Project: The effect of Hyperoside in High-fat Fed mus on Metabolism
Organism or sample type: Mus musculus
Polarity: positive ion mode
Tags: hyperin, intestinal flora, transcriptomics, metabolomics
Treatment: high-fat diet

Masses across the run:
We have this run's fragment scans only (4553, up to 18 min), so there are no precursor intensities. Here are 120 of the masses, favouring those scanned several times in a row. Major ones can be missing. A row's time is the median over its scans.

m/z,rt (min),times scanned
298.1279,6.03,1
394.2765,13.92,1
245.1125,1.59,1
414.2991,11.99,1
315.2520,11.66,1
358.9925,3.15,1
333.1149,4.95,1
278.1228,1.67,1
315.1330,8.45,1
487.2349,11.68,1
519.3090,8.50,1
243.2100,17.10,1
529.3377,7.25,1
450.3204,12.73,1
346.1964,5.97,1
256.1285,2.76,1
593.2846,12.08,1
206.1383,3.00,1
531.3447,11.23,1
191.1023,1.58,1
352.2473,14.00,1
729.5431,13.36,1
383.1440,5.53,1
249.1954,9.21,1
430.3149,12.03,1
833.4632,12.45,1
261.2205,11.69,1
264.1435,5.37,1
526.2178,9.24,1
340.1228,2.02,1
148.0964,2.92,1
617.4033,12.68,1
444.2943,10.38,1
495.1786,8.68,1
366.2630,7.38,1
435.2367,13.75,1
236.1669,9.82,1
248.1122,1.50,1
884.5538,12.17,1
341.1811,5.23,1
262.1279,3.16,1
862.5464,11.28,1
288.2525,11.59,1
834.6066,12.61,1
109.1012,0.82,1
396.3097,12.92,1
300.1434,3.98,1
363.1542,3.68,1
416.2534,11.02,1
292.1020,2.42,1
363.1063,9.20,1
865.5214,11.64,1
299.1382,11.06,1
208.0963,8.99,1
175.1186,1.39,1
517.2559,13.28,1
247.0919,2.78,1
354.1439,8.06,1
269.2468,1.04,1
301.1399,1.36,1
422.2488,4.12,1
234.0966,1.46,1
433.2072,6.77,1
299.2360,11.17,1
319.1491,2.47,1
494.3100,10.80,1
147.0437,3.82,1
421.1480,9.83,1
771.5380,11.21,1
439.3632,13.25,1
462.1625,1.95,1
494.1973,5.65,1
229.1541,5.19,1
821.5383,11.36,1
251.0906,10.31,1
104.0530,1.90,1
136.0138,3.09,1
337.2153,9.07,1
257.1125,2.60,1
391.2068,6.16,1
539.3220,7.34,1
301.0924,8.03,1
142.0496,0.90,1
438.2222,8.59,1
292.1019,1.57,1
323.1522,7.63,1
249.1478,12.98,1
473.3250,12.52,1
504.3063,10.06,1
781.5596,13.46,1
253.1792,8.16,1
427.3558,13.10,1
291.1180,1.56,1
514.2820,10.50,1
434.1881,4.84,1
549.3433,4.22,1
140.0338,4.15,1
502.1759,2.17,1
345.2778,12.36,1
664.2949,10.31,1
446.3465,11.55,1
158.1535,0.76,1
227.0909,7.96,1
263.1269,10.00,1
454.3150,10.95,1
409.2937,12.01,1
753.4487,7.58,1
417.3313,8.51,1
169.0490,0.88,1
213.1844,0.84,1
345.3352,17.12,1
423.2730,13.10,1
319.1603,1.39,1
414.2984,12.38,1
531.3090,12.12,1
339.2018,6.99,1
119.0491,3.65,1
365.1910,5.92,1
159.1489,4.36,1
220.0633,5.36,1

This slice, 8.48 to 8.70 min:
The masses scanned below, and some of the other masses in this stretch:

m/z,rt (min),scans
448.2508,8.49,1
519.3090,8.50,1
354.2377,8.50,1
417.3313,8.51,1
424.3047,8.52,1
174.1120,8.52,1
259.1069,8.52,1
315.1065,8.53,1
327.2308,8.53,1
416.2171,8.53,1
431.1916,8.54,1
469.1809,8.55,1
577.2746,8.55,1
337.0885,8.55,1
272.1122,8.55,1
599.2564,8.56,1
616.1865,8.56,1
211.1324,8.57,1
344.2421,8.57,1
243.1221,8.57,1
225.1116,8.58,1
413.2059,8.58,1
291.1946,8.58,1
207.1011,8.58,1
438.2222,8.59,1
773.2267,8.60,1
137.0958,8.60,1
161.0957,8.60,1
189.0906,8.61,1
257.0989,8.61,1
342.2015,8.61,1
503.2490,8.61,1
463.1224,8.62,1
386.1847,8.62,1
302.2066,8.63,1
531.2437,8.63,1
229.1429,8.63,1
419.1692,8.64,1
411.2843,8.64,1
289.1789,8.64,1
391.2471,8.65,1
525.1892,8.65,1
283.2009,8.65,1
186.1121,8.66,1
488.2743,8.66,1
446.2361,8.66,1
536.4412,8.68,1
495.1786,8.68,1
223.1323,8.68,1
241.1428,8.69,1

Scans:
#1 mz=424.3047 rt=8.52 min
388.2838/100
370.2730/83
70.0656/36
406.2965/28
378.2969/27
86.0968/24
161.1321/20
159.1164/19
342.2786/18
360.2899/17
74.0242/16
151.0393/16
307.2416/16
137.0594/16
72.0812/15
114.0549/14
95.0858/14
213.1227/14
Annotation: Ion C24H42NO5+, likely [M+H]+ of C24H41NO5; structure open. (p = 0.84). Likely class: Steroids and steroid derivatives.
Peak assignments:
  70.0656 C4H8N+
  72.0812 C4H10N+
  74.0242 C2H4NO2+
  86.0968 C5H12N+
  95.0858 C7H11+
  114.0549 C5H8NO2+
  137.0594 C8H9O2+
  151.0393 C8H7O3+
  159.1164 C12H15+
  161.1321 C12H17+
  307.2416 C23H31+
  342.2786 C23H36NO+
  360.2899 C23H38NO2+ (loss of CH2O2 + H2O)
  370.2730 C24H36NO2+ (loss of 3 H2O)
  388.2838 C24H38NO3+ (loss of 2 H2O)
Possible structures for C24H41NO5 [M+H]+ (probability):
  CC(CC(N)C(=O)O)C1CCC2C3C(O)CC4CC(O)CCC4(C)C3CC(O)C12C (in silico) (0.10)
  CC(CC(N)C(=O)O)C1CCC2C3C(O)C(O)C4CC(O)CCC4(C)C3CCC12C (in silico) (0.07)
  not listed (0.83)

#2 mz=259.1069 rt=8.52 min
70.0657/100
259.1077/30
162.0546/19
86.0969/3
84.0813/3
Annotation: Ion C14H15N2O3+, likely [M+H]+ of C14H14N2O3; structure open. (p = 0.88).
Peak assignments:
  70.0657 C4H8N+
  162.0546 C9H8NO2+ (loss of C5H7NO)
  259.1077 C14H15N2O3+ (precursor)

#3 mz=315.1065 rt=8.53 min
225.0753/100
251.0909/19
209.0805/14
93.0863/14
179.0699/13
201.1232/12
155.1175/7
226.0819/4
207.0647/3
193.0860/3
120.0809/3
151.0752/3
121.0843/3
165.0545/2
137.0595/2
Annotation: Ion formula probably C14H19O8+. (p = 0.62).
Peak assignments:
  179.0699 C10H11O3+
  209.0805 C11H13O4+
  225.0753 C11H13O5+ (loss of C3H6O3)
  251.0909 C13H15O5+ (loss of CH2O2 + H2O)

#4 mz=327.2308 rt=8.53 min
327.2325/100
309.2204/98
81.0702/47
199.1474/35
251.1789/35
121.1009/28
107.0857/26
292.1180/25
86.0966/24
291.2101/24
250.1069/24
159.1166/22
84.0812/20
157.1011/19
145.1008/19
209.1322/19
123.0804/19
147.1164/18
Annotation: The ion is best explained as C22H31O2+.
Peak assignments:
  81.0702 C6H9+
  107.0857 C8H11+
  121.1009 C9H13+
  123.0804 C8H11O+
  145.1008 C11H13+
  147.1164 C11H15+
  157.1011 C12H13+
  159.1166 C12H15+
  199.1474 C15H19+
  209.1322 C16H17+
  251.1789 C19H23+ (loss of C3H8O2)
  291.2101 C22H27+ (loss of 2 H2O)
  309.2204 C22H29O+ (loss of H2O)
  327.2325 C22H31O2+ (precursor)

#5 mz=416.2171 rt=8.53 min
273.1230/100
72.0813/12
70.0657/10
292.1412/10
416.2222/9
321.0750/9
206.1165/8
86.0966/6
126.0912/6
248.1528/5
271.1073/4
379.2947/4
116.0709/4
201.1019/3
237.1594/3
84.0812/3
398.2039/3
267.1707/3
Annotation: Formula candidates: C22H30N3O5+ 0.82. The first would be C22H29N3O5 as [M+H]+. Under C22H30N3O5+: assigned ions: 273.1230 C15H17N2O3+, 271.1073 C15H15N2O3+, 206.1165 C12H16NO2+, 126.0912 C7H12NO+, 86.0966 C5H12N+, 72.0813 C4H10N+, 70.0657 C4H8N+.

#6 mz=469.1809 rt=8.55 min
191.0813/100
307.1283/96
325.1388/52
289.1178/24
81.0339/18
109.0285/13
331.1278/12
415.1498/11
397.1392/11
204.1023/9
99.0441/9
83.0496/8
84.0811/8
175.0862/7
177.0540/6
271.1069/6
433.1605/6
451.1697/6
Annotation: Ion formula probably C21H29N2O10+. (p = 0.85).
Peak assignments:
  81.0339 C5H5O+
  83.0496 C5H7O+
  84.0811 C5H10N+
  99.0441 C5H7O2+
  109.0285 C6H5O2+
  175.0862 C10H11N2O+
  177.0540 C10H9O3+
  191.0813 C10H11N2O2+
  204.1023 C12H14NO2+
  271.1069 C15H15N2O3+
  289.1178 C15H17N2O4+
  307.1283 C15H19N2O5+
  325.1388 C15H21N2O6+
  331.1278 C17H19N2O5+
  397.1392 C21H21N2O6+
  415.1498 C21H23N2O7+ (loss of 3 H2O)
  433.1605 C21H25N2O8+ (loss of 2 H2O)
  451.1697 C21H27N2O9+ (loss of H2O)

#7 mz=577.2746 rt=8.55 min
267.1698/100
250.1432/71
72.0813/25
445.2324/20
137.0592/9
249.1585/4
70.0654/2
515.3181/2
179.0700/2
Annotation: Ion formula probably C29H41N2O10+. (p = 0.66).
Peak assignments:
  72.0813 C4H10N+
  137.0592 C8H9O2+
  250.1432 C14H20NO3+
  267.1698 C14H23N2O3+
  445.2324 C24H33N2O6+

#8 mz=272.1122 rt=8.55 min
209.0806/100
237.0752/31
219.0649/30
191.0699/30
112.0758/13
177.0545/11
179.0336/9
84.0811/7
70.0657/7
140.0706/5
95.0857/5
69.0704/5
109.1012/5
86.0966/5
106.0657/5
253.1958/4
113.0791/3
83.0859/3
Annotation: Ion formula C12H18NO6+; adduct and structure open. (p = 1.00).
Peak assignments:
  69.0704 C5H9+
  95.0857 C7H11+
  109.1012 C8H13+
  177.0545 C10H9O3+
  179.0336 C9H7O4+
  191.0699 C11H11O3+
  209.0806 C11H13O4+ (loss of CH5NO2)
  219.0649 C12H11O4+ (loss of 2 H2O + NH3)
  237.0752 C12H13O5+ (loss of H2O + NH3)

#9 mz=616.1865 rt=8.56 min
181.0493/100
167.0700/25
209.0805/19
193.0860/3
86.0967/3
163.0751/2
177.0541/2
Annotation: Ion C26H34NO16+, likely [M+NH4]+ of C26H30O16; structure open. (p = 0.95).
Peak assignments:
  167.0700 C9H11O3+
  181.0493 C9H9O4+
  209.0805 C11H13O4+

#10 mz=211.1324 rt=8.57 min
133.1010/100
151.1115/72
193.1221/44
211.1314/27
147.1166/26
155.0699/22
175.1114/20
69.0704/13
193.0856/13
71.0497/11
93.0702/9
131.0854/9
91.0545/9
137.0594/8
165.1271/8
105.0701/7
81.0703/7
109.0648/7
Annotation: Level 2: Jasmonic acid | C12H18O3 | [M+H]+ | CCC=CCC1C(=O)CCC1CC(=O)O. (Lipids and lipid-like molecules / Fatty Acyls).
Peak assignments:
  69.0704 C5H9+ from *CC=CCC
  71.0497 C4H7O+
  81.0703 C6H9+
  91.0545 C7H7+
  93.0702 C7H9+
  105.0701 C8H9+
  109.0648 C7H9O+
  131.0854 C10H11+
  133.1010 C10H13+ (loss of C2H6O3)
  137.0594 C8H9O2+ (loss of C4H10O)
  147.1166 C11H15+ (loss of CH2O2 + H2O)
  151.1115 C10H15O+ from *C1CCC(=O)C1CC=CCC
  155.0699 C8H11O3+ from *CC1C(=O)CCC1CC(=O)O
  165.1271 C11H17O+ (loss of CH2O2)
  175.1114 C12H15O+ (loss of 2 H2O)
  193.1221 C12H17O2+ (loss of H2O)
  211.1314 C12H19O3+ (precursor)

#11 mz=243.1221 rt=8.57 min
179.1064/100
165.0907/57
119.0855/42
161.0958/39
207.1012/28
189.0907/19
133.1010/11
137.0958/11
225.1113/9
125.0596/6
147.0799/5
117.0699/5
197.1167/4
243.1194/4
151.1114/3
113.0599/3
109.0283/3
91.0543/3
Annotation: Ion C12H19O5+, likely [M+H]+ of C12H18O5; structure open. (p = 0.88).
Peak assignments:
  117.0699 C9H9+
  119.0855 C9H11+
  125.0596 C7H9O2+
  133.1010 C10H13+
  137.0958 C9H13O+
  147.0799 C10H11O+
  161.0958 C11H13O+
  165.0907 C10H13O2+ (loss of C2H6O3)
  179.1064 C11H15O2+ (loss of CH2O2 + H2O)
  189.0907 C12H13O2+ (loss of 3 H2O)
  197.1167 C11H17O3+ (loss of CH2O2)
  207.1012 C12H15O3+ (loss of 2 H2O)
  225.1113 C12H17O4+ (loss of H2O)

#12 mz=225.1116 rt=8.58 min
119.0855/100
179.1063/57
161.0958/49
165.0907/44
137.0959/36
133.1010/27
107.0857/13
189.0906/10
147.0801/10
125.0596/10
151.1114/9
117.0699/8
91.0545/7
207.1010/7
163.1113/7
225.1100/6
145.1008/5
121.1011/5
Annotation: Appears at about the same time as scan 11, and together they fit one molecule, C12H18O5, as [M+H]+ there and [M+H-H2O]+ here. So this ion is probably C12H17O4+.
Peak assignments:
  91.0545 C7H7+
  107.0857 C8H11+
  117.0699 C9H9+
  119.0855 C9H11+
  121.1011 C9H13+
  125.0596 C7H9O2+
  133.1010 C10H13+ (loss of C2H4O4)
  137.0959 C9H13O+ (loss of C3H4O3)
  145.1008 C11H13+ (loss of CH4O4)
  147.0801 C10H11O+ (loss of C2H6O3)
  151.1114 C10H15O+ (loss of C2H2O3)
  161.0958 C11H13O+ (loss of CH2O2 + H2O)
  163.1113 C11H15O+ (loss of CH2O3)
  165.0907 C10H13O2+ (loss of C2H4O2)
  179.1063 C11H15O2+ (loss of CH2O2)
  189.0906 C12H13O2+ (loss of 2 H2O)
  207.1010 C12H15O3+ (loss of H2O)
  225.1100 C12H17O4+ (precursor)

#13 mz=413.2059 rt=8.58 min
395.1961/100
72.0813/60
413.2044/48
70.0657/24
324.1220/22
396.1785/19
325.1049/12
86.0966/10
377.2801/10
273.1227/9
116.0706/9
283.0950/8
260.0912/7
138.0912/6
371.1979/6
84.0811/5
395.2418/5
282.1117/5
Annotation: Ion formula C23H29N2O5+; adduct and structure open. (p = 0.99).
Peak assignments:
  70.0657 C4H8N+
  72.0813 C4H10N+
  84.0811 C5H10N+
  86.0966 C5H12N+
  116.0706 C5H10NO2+
  138.0912 C8H12NO+
  260.0912 C14H14NO4+
  273.1227 C15H17N2O3+
  282.1117 C17H16NO3+
  324.1220 C19H18NO4+ (loss of C4H11NO)
  395.1961 C23H27N2O4+ (loss of H2O)
  413.2044 C23H29N2O5+ (precursor)

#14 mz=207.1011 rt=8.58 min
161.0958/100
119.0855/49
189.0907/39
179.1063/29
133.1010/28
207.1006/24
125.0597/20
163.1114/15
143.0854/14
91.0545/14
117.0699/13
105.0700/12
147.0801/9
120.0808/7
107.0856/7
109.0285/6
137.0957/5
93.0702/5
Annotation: Appears at about the same time as scan 11, and the two masses fit one molecule, C12H18O5, as [M+H]+ there and [M+H-2H2O]+ here. The ion is then C12H15O3+.
Peak assignments:
  91.0545 C7H7+
  93.0702 C7H9+
  105.0700 C8H9+
  107.0856 C8H11+
  109.0285 C6H5O2+ (loss of C6H10O)
  117.0699 C9H9+ (loss of C3H6O3)
  119.0855 C9H11+ (loss of C3H4O3)
  125.0597 C7H9O2+ (loss of C5H6O)
  133.1010 C10H13+ (loss of C2H2O3)
  137.0957 C9H13O+ (loss of C3H2O2)
  143.0854 C11H11+ (loss of CH2O2 + H2O)
  147.0801 C10H11O+ (loss of C2H4O2)
  161.0958 C11H13O+ (loss of CH2O2)
  163.1114 C11H15O+ (loss of CO2)
  179.1063 C11H15O2+ (loss of CO)
  189.0907 C12H13O2+ (loss of H2O)
  207.1006 C12H15O3+ (precursor)

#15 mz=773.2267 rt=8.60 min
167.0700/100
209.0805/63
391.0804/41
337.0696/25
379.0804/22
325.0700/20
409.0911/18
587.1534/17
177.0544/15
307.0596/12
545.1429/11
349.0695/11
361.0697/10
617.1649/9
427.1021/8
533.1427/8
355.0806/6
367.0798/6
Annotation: Ion C37H41O18+, likely [M+H]+ of C37H40O18; structure open. (p = 0.98). Likely class: Flavonoids.
Peak assignments:
  167.0700 C9H11O3+
  177.0544 C10H9O3+
  209.0805 C11H13O4+
  307.0596 C18H11O5+
  325.0700 C18H13O6+
  337.0696 C19H13O6+
  349.0695 C20H13O6+
  355.0806 C19H15O7+
  361.0697 C21H13O6+
  379.0804 C21H15O7+
  391.0804 C22H15O7+
  409.0911 C22H17O8+
  427.1021 C22H19O9+
  533.1427 C29H25O10+
  545.1429 C30H25O10+
Possible structures for C37H40O18 [M+H]+ (probability):
  COc1cc(CCC(=O)OC2C(c3c(O)c(C4OC(CO)C(O)C(O)C4O)c(O)c4c(=O)cc(-c5ccc(O)cc5)oc34)OCC(O)C2O)cc(OC)c1O (in silico) (0.10)
  COc1cc(CCC(=O)OC2C(c3c(O)c(C4OC(CO)C(O)C(O)C4O)c4oc(-c5ccc(O)cc5)cc(=O)c4c3O)OCC(O)C2O)cc(OC)c1O (in silico) (0.03)
  not listed (0.87)

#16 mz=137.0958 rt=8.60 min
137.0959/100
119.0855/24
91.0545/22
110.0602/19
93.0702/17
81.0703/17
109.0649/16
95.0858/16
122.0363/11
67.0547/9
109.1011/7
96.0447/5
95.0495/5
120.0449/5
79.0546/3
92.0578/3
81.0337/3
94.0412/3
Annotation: Ion formula C9H13O+; adduct and structure open. (p = 1.00).
Peak assignments:
  67.0547 C5H7+ (loss of C4H6O)
  79.0546 C6H7+ (loss of C3H6O)
  81.0337 C5H5O+ (loss of C4H8)
  81.0703 C6H9+ (loss of C3H4O)
  91.0545 C7H7+ (loss of C2H6O)
  93.0702 C7H9+ (loss of C2H4O)
  94.0412 C6H6O+•
  95.0495 C6H7O+ (loss of C3H6)
  95.0858 C7H11+ (loss of C2H2O)
  109.0649 C7H9O+ (loss of C2H4)
  109.1011 C8H13+ (loss of CO)
  119.0855 C9H11+ (loss of H2O)
  137.0959 C9H13O+ (precursor)

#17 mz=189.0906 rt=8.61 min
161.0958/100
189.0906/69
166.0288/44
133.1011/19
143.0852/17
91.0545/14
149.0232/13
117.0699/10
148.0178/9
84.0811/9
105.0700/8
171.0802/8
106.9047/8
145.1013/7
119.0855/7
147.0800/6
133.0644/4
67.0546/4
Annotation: Ion formula C12H13O2+; adduct and structure open. (p = 1.00).
Peak assignments:
  91.0545 C7H7+ (loss of C5H6O2)
  105.0700 C8H9+ (loss of C4H4O2)
  117.0699 C9H9+ (loss of C3H4O2)
  119.0855 C9H11+ (loss of C3H2O2)
  133.0644 C9H9O+ (loss of C3H4O)
  133.1011 C10H13+ (loss of C2O2)
  143.0852 C11H11+ (loss of CH2O2)
  145.1013 C11H13+ (loss of CO2)
  147.0800 C10H11O+ (loss of C2H2O)
  161.0958 C11H13O+ (loss of CO)
  171.0802 C12H11O+ (loss of H2O)
  189.0906 C12H13O2+ (precursor)

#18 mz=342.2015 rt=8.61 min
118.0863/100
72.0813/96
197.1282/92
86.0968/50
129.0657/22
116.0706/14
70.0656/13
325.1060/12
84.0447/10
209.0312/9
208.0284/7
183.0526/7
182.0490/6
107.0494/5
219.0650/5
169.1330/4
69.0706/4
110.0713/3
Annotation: Ion formula C16H28N3O5+; adduct and structure open. (p = 1.00).
Peak assignments:
  70.0656 C4H8N+
  72.0813 C4H10N+
  84.0447 C4H6NO+
  86.0968 C5H12N+
  107.0494 C7H7O+
  116.0706 C5H10NO2+
  118.0863 C5H12NO2+
  129.0657 C5H9N2O2+
  197.1282 C10H17N2O2+
Possible structures (probability):
  Glu-Ile-Val, CCC(C)C(NC(=O)C(N)CCC(=O)O)C(=O)NC(C(=O)O)C(C)C as [M+H-H2O]+ (0.11)
  CCC(C)C(NC(=O)C1CCC(=O)N1)C(=O)NC(C(=O)O)C(C)C as [M+H]+ (in silico) (0.09)
  not listed (0.80)

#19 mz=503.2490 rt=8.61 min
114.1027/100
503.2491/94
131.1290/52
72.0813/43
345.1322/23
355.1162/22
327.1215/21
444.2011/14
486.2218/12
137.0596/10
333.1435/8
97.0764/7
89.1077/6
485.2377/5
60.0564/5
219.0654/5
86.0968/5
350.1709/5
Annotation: Ion C25H35N4O7+, likely [M+H]+ of C25H34N4O7; structure open. (p = 0.95).
Peak assignments:
  72.0813 C4H10N+
  86.0968 C5H12N+
  89.1077 C4H13N2+
  97.0764 C5H9N2+
  114.1027 C5H12N3+
  131.1290 C5H15N4+
  137.0596 C8H9O2+
  333.1435 C17H21N2O5+
  345.1322 C19H21O6+
  350.1709 C17H24N3O5+
  355.1162 C18H17N3O5+•
  444.2011 C24H30NO7+ (loss of CH5N3)
  485.2377 C25H33N4O6+ (loss of H2O)
  486.2218 C25H32N3O7+ (loss of NH3)
  503.2491 C25H35N4O7+ (precursor)

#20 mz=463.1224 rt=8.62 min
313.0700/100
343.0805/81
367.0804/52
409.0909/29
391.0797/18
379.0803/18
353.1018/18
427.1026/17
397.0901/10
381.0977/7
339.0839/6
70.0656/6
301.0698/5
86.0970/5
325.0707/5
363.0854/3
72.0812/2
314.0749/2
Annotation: Ion formula C22H23O11+; adduct and structure open. (p = 1.00). Likely class: Flavonoids.
Peak assignments:
  301.0698 C16H13O6+
  313.0700 C17H13O6+
  325.0707 C18H13O6+
  343.0805 C18H15O7+
  353.1018 C20H17O6+
  367.0804 C20H15O7+
  379.0803 C21H15O7+
  381.0977 C21H17O7+
  391.0797 C22H15O7+
  409.0909 C22H17O8+ (loss of 3 H2O)
  427.1026 C22H19O9+ (loss of 2 H2O)

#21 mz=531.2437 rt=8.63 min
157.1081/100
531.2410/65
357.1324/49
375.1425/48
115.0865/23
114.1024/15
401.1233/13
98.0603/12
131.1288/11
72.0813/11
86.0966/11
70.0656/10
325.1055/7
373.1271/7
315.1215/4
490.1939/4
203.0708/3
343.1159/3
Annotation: Fragments with one fitting formula: 157.1081 C6H13N4O+, 131.1288 C5H15N4+, 115.0865 C5H11N2O+, 114.1024 C5H12N3+, 98.0603 C5H8NO+, 86.0966 C5H12N+, 70.0656 C4H8N+. Formula candidates: C26H35N4O8+ 0.11.

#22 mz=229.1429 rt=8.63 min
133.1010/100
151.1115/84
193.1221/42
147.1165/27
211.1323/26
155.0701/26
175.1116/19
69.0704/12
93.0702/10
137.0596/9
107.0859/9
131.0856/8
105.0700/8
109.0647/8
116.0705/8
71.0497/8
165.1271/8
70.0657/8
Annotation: Ion C12H21O4+, likely [M+H]+ of C12H20O4; structure open. (p = 0.93).
Peak assignments:
  69.0704 C5H9+
  71.0497 C4H7O+
  93.0702 C7H9+
  105.0700 C8H9+
  107.0859 C8H11+
  109.0647 C7H9O+
  131.0856 C10H11+
  133.1010 C10H13+
  147.1165 C11H15+
  151.1115 C10H15O+ (loss of C2H6O3)
  155.0701 C8H11O3+ (loss of C4H10O)
  165.1271 C11H17O+ (loss of CH2O2 + H2O)
  175.1116 C12H15O+ (loss of 3 H2O)
  193.1221 C12H17O2+ (loss of 2 H2O)
  211.1323 C12H19O3+ (loss of H2O)
Possible structures for C12H20O4 [M+H]+ (probability):
  11-hydroxy-9,10-dihydrojasmonic acid, CC(O)CCCC1C(=O)CCC1CC(=O)O (0.09)
  12-hydroxy-9,10-dihydrojasmonic acid, O=C(O)CC1CCC(=O)C1CCCCCO (0.06)
  CCC(O)CCC1C(=O)CCC1CC(=O)O (in silico) (0.03)
  not listed (0.82)

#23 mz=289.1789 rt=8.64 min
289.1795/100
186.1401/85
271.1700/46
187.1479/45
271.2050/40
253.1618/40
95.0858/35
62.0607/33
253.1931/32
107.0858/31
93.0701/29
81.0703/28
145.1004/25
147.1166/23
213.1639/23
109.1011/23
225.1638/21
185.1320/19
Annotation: Precursor loses H2O to 271.1700, CH2O2 + H2O to 225.1638. Fragments with one fitting formula: 147.1166 C11H15+, 109.1011 C8H13+, 107.0858 C8H11+, 95.0858 C7H11+, 93.0701 C7H9+, 81.0703 C6H9+.

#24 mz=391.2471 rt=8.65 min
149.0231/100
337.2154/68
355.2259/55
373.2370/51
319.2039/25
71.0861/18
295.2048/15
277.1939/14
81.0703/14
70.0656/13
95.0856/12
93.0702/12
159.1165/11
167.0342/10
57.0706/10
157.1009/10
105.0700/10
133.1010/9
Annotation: Level 4: C23H35O5+.
Peak assignments:
  57.0706 C4H9+
  71.0861 C5H11+
  81.0703 C6H9+
  93.0702 C7H9+
  95.0856 C7H11+
  105.0700 C8H9+
  133.1010 C10H13+
  149.0231 C8H5O3+
  157.1009 C12H13+
  159.1165 C12H15+
  167.0342 C8H7O4+
  277.1939 C21H25+
  295.2048 C21H27O+
  337.2154 C23H29O2+ (loss of 3 H2O)
  355.2259 C23H31O3+ (loss of 2 H2O)
  373.2370 C23H33O4+ (loss of H2O)

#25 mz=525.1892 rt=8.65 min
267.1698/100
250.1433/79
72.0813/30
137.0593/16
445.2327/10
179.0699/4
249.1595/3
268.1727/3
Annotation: Ion C24H33N2O9S+, likely [M+H]+ of C24H32N2O9S; structure open. (p = 0.93).
Peak assignments:
  72.0813 C4H10N+
  137.0593 C8H9O2+
  250.1433 C14H20NO3+
  267.1698 C14H23N2O3+
  445.2327 C24H33N2O6+ (loss of SO3)
Possible structures for C24H32N2O9S [M+H]+ (probability):
  COc1cc(CCC(=O)NCCCCNC(=O)CCc2ccc(OS(=O)(=O)O)c(OC)c2)ccc1O (in silico) (0.22)
  not listed (0.78)

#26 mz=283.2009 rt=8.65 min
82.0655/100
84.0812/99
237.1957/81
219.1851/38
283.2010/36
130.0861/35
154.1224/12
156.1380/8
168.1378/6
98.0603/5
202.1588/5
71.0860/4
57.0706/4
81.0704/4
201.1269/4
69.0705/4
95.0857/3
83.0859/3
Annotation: Ion formula C15H27N2O3+; adduct and structure open. (p = 0.96). Likely class: Carboxylic acids and derivatives.
Peak assignments:
  57.0706 C4H9+
  71.0860 C5H11+
  82.0655 C5H8N+
  84.0812 C5H10N+
  98.0603 C5H8NO+
  130.0861 C6H12NO2+
  154.1224 C9H16NO+
  156.1380 C9H18NO+
  168.1378 C10H18NO+
  202.1588 C14H20N+
  219.1851 C14H23N2+ (loss of CH2O2 + H2O)
  237.1957 C14H25N2O+ (loss of CH2O2)
  283.2010 C15H27N2O3+ (precursor)

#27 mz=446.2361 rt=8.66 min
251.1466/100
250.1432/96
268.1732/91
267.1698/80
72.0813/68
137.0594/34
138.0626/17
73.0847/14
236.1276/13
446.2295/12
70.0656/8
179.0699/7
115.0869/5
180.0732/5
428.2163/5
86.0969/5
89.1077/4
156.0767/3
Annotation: Fragments with one fitting formula: 115.0869 C5H11N2O+, 70.0656 C4H8N+.

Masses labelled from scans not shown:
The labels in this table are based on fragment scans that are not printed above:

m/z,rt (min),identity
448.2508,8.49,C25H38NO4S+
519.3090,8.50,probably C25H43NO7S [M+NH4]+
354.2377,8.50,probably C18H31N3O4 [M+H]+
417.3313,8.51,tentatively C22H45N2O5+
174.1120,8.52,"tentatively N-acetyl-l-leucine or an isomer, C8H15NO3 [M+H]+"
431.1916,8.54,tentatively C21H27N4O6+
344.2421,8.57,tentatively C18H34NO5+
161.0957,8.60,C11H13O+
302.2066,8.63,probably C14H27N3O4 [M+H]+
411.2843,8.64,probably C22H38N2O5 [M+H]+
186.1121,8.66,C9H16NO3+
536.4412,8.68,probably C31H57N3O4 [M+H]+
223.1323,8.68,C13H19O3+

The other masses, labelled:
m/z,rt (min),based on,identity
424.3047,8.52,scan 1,probably C24H41NO5 [M+H]+
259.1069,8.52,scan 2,probably C14H14N2O3 [M+H]+
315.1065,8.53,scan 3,tentatively C14H19O8+
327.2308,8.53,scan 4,C22H31O2+
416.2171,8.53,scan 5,unassigned
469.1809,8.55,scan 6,tentatively C21H29N2O10+
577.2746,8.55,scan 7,tentatively C29H41N2O10+
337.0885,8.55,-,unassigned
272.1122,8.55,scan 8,C12H18NO6+
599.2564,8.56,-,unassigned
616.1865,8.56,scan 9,probably C26H30O16 [M+NH4]+
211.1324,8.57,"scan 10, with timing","putatively Jasmonic acid, C12H18O3 [M+H]+, though it may just be [M+H-H2O]+ of the molecule that gives 229.1429 (C12H20O4)"
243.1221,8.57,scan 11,probably C12H18O5 [M+H]+
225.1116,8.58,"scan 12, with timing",probably [M+H-H2O]+ of the molecule that gives 243.1221 (C12H18O5)
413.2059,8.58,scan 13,C23H29N2O5+
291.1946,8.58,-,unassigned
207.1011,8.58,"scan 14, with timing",probably [M+H-2H2O]+ of the molecule that gives 243.1221 (C12H18O5)
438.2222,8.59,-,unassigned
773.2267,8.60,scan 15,probably C37H40O18 [M+H]+
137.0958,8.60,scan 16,C9H13O+
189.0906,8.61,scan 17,C12H13O2+
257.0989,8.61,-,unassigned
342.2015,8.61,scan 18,C16H28N3O5+
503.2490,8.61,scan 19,probably C25H34N4O7 [M+H]+
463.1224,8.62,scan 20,C22H23O11+
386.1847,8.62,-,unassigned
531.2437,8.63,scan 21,unassigned
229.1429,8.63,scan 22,probably C12H20O4 [M+H]+
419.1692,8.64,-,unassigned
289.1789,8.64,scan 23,unassigned
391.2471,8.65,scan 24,C23H35O5+
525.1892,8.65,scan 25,probably C24H32N2O9S [M+H]+
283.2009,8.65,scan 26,C15H27N2O3+
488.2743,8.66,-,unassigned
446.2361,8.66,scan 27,unassigned
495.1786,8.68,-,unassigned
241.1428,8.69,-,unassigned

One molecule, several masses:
- At 8.57 min, 3 masses probably come from one molecule, C12H18O5: 243.1221 [M+H]+, 225.1116 [M+H-H2O]+ and 207.1011 [M+H-2H2O]+.